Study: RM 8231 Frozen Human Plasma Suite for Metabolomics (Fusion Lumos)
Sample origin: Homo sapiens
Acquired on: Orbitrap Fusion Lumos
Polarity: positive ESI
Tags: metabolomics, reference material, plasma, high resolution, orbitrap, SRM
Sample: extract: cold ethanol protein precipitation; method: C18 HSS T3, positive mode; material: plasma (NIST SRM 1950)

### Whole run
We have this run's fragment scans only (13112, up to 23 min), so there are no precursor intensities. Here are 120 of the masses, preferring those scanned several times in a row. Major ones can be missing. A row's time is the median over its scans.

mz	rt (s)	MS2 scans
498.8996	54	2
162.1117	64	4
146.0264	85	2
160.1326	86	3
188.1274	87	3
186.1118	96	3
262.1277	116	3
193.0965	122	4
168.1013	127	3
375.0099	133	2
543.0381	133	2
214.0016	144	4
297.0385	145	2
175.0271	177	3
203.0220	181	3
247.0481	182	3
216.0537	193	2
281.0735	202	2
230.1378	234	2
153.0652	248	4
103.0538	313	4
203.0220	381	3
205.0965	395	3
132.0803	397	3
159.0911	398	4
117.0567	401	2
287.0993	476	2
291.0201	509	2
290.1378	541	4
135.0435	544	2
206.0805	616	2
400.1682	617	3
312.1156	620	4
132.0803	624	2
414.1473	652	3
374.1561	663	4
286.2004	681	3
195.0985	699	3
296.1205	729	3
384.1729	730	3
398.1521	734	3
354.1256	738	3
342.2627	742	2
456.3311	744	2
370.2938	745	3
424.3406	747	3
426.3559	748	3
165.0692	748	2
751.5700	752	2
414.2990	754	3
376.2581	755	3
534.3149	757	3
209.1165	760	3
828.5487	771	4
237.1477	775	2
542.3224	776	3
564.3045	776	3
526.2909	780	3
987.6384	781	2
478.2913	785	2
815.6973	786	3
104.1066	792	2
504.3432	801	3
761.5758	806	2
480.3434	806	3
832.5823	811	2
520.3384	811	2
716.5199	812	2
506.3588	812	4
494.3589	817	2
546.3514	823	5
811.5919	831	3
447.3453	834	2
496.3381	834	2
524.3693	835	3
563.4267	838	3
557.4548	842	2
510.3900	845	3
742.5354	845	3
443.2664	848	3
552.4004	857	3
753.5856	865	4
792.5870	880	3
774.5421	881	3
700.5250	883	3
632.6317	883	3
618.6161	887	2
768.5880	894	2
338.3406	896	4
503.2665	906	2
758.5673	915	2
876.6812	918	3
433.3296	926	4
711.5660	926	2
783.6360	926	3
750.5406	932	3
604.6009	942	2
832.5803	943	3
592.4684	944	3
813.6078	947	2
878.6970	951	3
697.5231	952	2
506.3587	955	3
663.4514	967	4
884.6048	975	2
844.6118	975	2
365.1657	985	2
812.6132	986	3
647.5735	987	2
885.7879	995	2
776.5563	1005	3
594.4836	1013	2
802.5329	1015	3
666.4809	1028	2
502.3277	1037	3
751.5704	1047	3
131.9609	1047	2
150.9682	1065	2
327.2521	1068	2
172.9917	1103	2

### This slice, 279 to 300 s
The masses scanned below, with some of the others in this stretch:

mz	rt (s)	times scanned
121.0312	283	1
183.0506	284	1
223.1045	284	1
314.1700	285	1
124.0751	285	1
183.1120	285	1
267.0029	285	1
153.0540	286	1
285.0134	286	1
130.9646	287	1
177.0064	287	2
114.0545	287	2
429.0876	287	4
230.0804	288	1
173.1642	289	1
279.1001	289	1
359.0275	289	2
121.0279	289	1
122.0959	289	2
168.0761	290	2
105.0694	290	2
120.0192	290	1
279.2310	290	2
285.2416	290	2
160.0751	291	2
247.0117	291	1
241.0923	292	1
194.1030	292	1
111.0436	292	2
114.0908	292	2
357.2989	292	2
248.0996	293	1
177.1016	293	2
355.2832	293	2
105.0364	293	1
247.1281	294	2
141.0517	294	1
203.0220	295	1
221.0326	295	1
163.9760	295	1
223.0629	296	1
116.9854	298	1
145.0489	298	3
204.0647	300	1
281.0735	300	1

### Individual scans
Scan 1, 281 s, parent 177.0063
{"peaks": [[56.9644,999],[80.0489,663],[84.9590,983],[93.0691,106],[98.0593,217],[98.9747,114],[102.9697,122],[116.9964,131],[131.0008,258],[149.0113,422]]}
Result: Probably not a sample metabolite as such: calcium adduct ion, CaC4H9O5+. (p = 0.90)

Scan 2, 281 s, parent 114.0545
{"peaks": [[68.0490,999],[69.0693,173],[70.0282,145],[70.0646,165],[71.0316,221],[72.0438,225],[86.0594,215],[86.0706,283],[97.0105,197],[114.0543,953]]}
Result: C5H8NO2+; most likely C5H7NO2 as [M+H]+. No structure assigned. (p = 0.87).
Peaks: 114.0543 C5H8NO2+ (precursor); 86.0594 C4H8NO+ loss of CO; 72.0438 C3H6NO+ loss of C2H2O; 70.0646 C4H8N+ loss of CO2; 70.0282 C3H4NO+ loss of C2H4O; 68.0490 C4H6N+ loss of CH2O2

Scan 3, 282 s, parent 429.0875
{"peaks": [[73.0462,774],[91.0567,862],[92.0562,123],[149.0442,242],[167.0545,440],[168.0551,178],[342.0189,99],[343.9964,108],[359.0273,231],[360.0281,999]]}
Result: Reads as siloxane background ion. This scan alone may not settle the call. (p = 0.93)

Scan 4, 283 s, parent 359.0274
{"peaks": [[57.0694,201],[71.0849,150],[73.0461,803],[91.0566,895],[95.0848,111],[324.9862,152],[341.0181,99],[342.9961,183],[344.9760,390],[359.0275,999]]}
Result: By mass alone: 95.0848 C7H11+, 71.0849 C5H11+, 57.0694 C4H9+.

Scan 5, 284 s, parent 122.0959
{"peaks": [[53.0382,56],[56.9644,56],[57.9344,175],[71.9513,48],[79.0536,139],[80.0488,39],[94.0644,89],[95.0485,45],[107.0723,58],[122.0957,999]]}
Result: C8H12N+; most likely C8H11N as [M+H]+. No structure assigned. (p = 0.72).
Possible structures for C8H11N [M+H]+ (probability): 2,4,6-Trimethylpyridine, Cc1cc(C)nc(C)c1 17%; something else 83%
Peaks: 122.0957 C8H12N+ (precursor); 107.0723 C7H9N+•; 94.0644 C6H8N+ loss of C2H4; 80.0488 C5H6N+ loss of C3H6; 79.0536 C6H7+ loss of C2H5N; 53.0382 C4H5+ loss of C4H7N

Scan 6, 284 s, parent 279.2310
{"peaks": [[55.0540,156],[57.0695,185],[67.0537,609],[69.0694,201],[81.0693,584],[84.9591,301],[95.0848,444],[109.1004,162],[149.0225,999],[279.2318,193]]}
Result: Ion formula C18H31O2+; adduct and structure open. (p = 1.00).
Peaks: 279.2318 C18H31O2+ (precursor); 109.1004 C8H13+ loss of C10H18O2; 95.0848 C7H11+ loss of C11H20O2; 81.0693 C6H9+ loss of C12H22O2; 69.0694 C5H9+; 67.0537 C5H7+; 57.0695 C4H9+; 55.0540 C4H7+

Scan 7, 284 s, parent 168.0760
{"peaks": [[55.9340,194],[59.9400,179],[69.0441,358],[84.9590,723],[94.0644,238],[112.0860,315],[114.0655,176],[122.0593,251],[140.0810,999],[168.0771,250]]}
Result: Tentative composition C7H10N3O2+. (p = 0.74).
Peaks: 168.0771 C7H10N3O2+ (precursor); 140.0810 C6H10N3O+ loss of CO; 114.0655 C4H8N3O+ loss of C3H2O; 112.0860 C5H10N3+ loss of C2O2; 94.0644 C6H8N+ loss of CH2N2O2; 69.0441 C3H5N2+ loss of C4H5NO2

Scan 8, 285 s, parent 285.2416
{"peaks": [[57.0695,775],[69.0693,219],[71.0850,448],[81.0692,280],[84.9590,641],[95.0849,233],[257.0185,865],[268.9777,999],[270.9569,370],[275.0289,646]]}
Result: Tentative composition C17H33O3+. Some main peaks are unassigned, so the spectrum may be mixed.

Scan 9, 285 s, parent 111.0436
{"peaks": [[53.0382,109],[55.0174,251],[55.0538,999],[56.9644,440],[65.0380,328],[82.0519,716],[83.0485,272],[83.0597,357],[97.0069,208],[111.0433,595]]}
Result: C6H7O2+; most likely C6H6O2 as [M+H]+. No structure assigned. (p = 0.72).
Peaks: 111.0433 C6H7O2+ (precursor); 83.0485 C5H7O+ loss of CO; 65.0380 C5H5+ loss of CH2O2; 55.0538 C4H7+ loss of C2O2; 55.0174 C3H3O+ loss of C3H4O; 53.0382 C4H5+ loss of C2H2O2

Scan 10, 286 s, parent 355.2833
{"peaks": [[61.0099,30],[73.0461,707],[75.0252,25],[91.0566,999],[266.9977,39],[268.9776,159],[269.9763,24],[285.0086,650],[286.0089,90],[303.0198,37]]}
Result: Reads as siloxane background ion. (p = 0.95)

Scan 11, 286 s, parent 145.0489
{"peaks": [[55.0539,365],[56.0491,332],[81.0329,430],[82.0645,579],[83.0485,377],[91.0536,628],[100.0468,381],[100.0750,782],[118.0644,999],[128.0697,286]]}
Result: Losses from the precursor: CH2O2 + H2O to 81.0329. By mass alone: 91.0536 C7H7+, 83.0485 C5H7O+, 82.0645 C5H8N+, 81.0329 C5H5O+, 55.0539 C4H7+. Often a marker: 91.0536 (benzyl or tropylium); isomers are possible.

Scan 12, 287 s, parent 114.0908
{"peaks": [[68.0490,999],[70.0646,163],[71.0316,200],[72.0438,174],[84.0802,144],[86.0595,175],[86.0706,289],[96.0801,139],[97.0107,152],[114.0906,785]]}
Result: C6H12NO+; most likely C6H11NO as [M+H]+. No structure assigned. (p = 0.72).
Possible structures for C6H11NO [M+H]+ (probability): Caprolactam, OC1=NCCCCC1 33%; 2-imino-4-methylpentanal, CC(C)CC(=N)C=O 5%; 2-iminohexanal, CCCCC(=N)C=O 5%; something else 57%
Peaks: 114.0906 C6H12NO+ (precursor); 96.0801 C6H10N+ loss of H2O; 86.0595 C4H8NO+ loss of C2H4; 84.0802 C5H10N+ loss of CH2O; 72.0438 C3H6NO+ loss of C3H6; 70.0646 C4H8N+ loss of C2H4O; 68.0490 C4H6N+ loss of C2H6O

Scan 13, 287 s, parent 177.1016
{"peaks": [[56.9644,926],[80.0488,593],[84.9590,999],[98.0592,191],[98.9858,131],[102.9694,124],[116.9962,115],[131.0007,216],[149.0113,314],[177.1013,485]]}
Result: Ion formula C10H13N2O+; adduct and structure open. Some main peaks are unassigned, so the spectrum may be mixed.

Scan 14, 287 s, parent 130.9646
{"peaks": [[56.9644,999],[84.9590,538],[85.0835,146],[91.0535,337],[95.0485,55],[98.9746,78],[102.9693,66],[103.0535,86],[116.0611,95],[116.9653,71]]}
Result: Probably not a sample metabolite as such: calcium adduct ion, CaC2H3O4+. (p = 0.85)

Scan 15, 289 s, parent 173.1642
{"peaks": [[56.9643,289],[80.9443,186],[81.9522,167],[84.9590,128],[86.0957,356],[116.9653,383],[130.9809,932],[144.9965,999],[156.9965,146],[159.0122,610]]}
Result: Tentative composition C9H21N2O+. This spectrum alone may not be enough to confirm it. Some main peaks are unassigned, so the spectrum may be mixed.

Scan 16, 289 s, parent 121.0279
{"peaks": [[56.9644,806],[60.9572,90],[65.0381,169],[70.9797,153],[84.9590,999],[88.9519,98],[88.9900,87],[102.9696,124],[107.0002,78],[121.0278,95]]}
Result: Probably not a sample metabolite as such: calcium adduct ion, CaCH9N2O2+. (p = 0.88)

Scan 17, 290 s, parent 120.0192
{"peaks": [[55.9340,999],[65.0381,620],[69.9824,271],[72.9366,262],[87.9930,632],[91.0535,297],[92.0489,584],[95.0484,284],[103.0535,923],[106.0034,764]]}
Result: Losses from the precursor: CH4O to 87.9930. By mass alone: 65.0381 C5H5+.

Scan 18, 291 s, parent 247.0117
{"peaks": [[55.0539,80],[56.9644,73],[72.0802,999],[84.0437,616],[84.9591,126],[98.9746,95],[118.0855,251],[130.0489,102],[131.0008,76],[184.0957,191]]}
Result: Losses from the precursor: C6H10O5 to 84.9591. By mass alone: 130.0489 C5H8NO3+, 84.0437 C4H6NO+, 55.0539 C4H7+. Often a marker: 84.0437 (glutamate or glutamine fragment); isomers are possible.

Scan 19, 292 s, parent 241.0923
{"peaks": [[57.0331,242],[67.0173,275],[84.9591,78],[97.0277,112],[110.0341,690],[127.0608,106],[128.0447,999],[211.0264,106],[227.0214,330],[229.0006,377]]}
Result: Ion formula C9H13N4O4+; adduct and structure open. (p = 0.99).
Peaks: 128.0447 C4H6N3O2+ loss of C5H7NO2; 127.0608 C4H7N4O+ loss of C5H6O3; 110.0341 C4H4N3O+ loss of C5H9NO3; 97.0277 C5H5O2+ loss of C4H8N4O2; 67.0173 C4H3O+ loss of C5H10N4O3; 57.0331 C3H5O+ loss of C6H8N4O3

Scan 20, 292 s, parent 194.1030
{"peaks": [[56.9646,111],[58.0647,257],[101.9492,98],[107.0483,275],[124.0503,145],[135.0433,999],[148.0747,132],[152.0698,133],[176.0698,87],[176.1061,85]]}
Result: By mass alone: 152.0698 C8H10NO2+, 58.0647 C3H8N+.

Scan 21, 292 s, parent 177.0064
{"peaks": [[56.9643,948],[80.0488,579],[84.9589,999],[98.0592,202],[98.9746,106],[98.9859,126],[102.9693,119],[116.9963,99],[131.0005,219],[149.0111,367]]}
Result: Probably not a sample metabolite as such: calcium adduct ion, CaC4H9O5+. (p = 0.90)

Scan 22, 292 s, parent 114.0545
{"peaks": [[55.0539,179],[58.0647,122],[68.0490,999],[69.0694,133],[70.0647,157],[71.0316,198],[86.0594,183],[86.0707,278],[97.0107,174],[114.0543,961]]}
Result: C5H8NO2+; most likely C5H7NO2 as [M+H]+. No structure assigned. (p = 0.87).
Peaks: 114.0543 C5H8NO2+ (precursor); 86.0594 C4H8NO+ loss of CO; 70.0647 C4H8N+ loss of CO2; 68.0490 C4H6N+ loss of CH2O2; 58.0647 C3H8N+ loss of C2O2; 55.0539 C4H7+ loss of CHNO2

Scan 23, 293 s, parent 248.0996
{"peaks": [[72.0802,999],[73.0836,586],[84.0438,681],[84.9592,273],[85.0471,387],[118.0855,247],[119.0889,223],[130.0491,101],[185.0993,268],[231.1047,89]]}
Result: By mass alone: 130.0491 C5H8NO3+, 118.0855 C5H12NO2+, 84.0438 C4H6NO+, 72.0802 C4H10N+. Often a marker: 84.0438 (glutamate or glutamine fragment); isomers are possible.

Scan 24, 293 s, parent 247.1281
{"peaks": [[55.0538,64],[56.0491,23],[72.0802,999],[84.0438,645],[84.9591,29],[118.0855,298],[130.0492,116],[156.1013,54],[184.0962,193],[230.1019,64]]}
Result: Likely gamma-glutamylvaline, CC(C)C(NC(=O)CCC(N)C(=O)O)C(=O)O (C10H18N2O5, [M+H]+). (p = 0.71). Class: Carboxylic acids and derivatives.
Possible structures for C10H18N2O5 [M+H]+ (probability): gamma-glutamylvaline, CC(C)C(NC(=O)CCC(N)C(=O)O)C(=O)O 71%; 2-amino-5-[[(1S)-1-carboxybutyl]amino]-5-oxopentanoic acid, CCCC(NC(=O)CCC(N)C(=O)O)C(=O)O 4%; something else 25%
Peaks: 184.0962 C9H14NO3+ loss of CH5NO2; 156.1013 C8H14NO2+ loss of C2H5NO3; 130.0492 C5H8NO3+ (*C(=O)CCC(N)C(=O)O); 118.0855 C5H12NO2+ (*NC(C(=O)O)C(C)C); 84.0438 C4H6NO+ loss of C6H13NO4; 72.0802 C4H10N+ valine immonium; 55.0538 C4H7+ loss of C6H12N2O5

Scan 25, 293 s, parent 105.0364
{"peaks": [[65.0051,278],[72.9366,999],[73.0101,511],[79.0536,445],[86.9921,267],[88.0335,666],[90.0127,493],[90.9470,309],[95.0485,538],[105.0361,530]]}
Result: Losses from the precursor: CH4O to 73.0101.

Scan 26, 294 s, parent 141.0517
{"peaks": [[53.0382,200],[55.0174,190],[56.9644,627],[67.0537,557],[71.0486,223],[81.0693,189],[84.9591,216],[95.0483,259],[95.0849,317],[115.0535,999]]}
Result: C7H9O3+; most likely C7H8O3 as [M+H]+. No structure assigned.

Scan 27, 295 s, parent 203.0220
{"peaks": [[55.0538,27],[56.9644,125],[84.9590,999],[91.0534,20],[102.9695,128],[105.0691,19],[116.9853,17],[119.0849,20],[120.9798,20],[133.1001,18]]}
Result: Probably not a sample metabolite as such: calcium adduct ion, CaC6H11O5+. (p = 0.57)

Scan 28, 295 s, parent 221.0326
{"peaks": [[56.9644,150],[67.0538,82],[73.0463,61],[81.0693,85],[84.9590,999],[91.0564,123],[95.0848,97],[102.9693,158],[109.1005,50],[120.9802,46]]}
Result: Probably not a sample metabolite as such: calcium adduct ion, CaC6H13O6+. (p = 0.55)

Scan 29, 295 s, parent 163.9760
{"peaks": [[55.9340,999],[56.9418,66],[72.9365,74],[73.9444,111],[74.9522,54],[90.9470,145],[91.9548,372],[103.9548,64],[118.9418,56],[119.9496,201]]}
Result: Reads as inorganic or metal-containing ion. (p = 0.80)

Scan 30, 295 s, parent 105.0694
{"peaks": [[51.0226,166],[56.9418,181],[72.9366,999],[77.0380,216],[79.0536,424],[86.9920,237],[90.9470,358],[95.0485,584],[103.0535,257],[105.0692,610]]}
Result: Tentative composition C8H9+. Some main peaks are unassigned, so the spectrum may be mixed.

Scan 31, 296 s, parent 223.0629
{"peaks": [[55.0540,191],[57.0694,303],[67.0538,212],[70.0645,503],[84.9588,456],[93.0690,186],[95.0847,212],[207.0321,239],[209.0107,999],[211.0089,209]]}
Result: By mass alone: 95.0847 C7H11+, 93.0690 C7H9+, 70.0645 C4H8N+, 67.0538 C5H7+, 57.0694 C4H9+, 55.0540 C4H7+. Often a marker: 70.0645 (proline immonium); isomers are possible.

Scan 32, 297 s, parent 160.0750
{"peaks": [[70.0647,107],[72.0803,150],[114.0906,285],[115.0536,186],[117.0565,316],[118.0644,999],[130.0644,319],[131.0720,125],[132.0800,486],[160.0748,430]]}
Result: Likely Indole-3-acetaldehyde, O=CCc1c[nH]c2ccccc12 or a close isomer (C10H9NO, [M+H]+). (p = 0.74). Class: Indoles and derivatives.
Possible structures for C10H9NO [M+H]+ (probability): Indole-3-acetaldehyde, O=CCc1c[nH]c2ccccc12 19%; something else 81%
Peaks: 160.0748 C10H10NO+ (precursor); 132.0800 C9H10N+ loss of CO; 131.0720 C9H9N+•; 130.0644 C9H8N+ loss of CH2O; 118.0644 C8H8N+ loss of C2H2O; 117.0565 C8H7N+•; 115.0536 C9H7+ loss of CH3NO

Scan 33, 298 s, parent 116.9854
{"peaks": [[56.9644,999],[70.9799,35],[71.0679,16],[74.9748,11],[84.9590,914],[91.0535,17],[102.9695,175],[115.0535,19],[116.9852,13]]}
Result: Reads as inorganic or metal-containing ion. (p = 0.80)

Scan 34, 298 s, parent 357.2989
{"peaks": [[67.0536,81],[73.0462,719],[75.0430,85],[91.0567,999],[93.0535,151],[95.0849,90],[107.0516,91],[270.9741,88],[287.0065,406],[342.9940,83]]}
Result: Tentative composition C21H41O4+. Some main peaks are unassigned, so the spectrum may be mixed.

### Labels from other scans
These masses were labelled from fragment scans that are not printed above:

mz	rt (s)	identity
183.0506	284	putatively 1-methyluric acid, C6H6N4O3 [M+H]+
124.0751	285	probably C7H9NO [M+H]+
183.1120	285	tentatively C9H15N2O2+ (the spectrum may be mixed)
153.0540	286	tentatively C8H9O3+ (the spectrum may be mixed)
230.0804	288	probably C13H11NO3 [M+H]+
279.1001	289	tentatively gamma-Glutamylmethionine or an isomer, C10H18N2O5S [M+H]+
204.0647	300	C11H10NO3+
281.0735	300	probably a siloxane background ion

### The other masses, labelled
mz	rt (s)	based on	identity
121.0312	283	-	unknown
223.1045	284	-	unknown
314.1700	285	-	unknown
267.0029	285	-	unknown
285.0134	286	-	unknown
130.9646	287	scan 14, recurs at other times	probably a calcium adduct ion (perhaps background, or a peak's tail)
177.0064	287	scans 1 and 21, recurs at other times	probably a calcium adduct ion (perhaps background, or a peak's tail)
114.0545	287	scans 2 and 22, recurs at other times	probably C5H7NO2 [M+H]+ (perhaps background, or a peak's tail)
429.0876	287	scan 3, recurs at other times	probably a siloxane background ion (perhaps background, or a peak's tail)
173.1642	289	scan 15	tentatively C9H21N2O+ (the spectrum may be mixed)
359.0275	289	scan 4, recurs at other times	unknown (perhaps background, or a peak's tail)
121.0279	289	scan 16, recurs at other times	probably a calcium adduct ion (perhaps background, or a peak's tail)
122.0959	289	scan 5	probably C8H11N [M+H]+
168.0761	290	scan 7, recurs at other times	tentatively C7H10N3O2+ (perhaps background, or a peak's tail)
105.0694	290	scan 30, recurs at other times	tentatively C8H9+ (the spectrum may be mixed) (perhaps background, or a peak's tail)
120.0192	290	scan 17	unknown
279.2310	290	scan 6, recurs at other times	C18H31O2+ (perhaps background, or a peak's tail)
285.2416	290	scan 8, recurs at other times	tentatively C17H33O3+ (the spectrum may be mixed) (perhaps background, or a peak's tail)
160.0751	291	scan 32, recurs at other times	likely Indole-3-acetaldehyde or an isomer, C10H9NO [M+H]+ (perhaps background, or a peak's tail)
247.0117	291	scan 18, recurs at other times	unknown (perhaps background, or a peak's tail)
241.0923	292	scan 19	C9H13N4O4+
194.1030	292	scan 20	unknown
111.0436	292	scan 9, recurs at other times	probably C6H6O2 [M+H]+ (perhaps background, or a peak's tail)
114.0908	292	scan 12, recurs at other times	probably C6H11NO [M+H]+ (perhaps background, or a peak's tail)
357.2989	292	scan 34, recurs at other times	tentatively C21H41O4+ (the spectrum may be mixed) (perhaps background, or a peak's tail)
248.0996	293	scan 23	unknown
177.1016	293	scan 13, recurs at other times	probably C10H13N2O+ (the spectrum may be mixed) (perhaps background, or a peak's tail)
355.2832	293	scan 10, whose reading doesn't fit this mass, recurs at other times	unknown (perhaps background, or a peak's tail)
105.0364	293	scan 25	unknown
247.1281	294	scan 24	likely gamma-glutamylvaline, C10H18N2O5 [M+H]+
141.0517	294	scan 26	probably C7H8O3 [M+H]+
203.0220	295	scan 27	probably a calcium adduct ion
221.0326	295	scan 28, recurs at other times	probably a calcium adduct ion (perhaps background, or a peak's tail)
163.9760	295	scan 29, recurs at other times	probably an inorganic or metal-containing ion (perhaps background, or a peak's tail)
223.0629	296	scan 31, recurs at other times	unknown (perhaps background, or a peak's tail)
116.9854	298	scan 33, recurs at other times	probably an inorganic or metal-containing ion (perhaps background, or a peak's tail)
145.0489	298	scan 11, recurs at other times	unknown (perhaps background, or a peak's tail)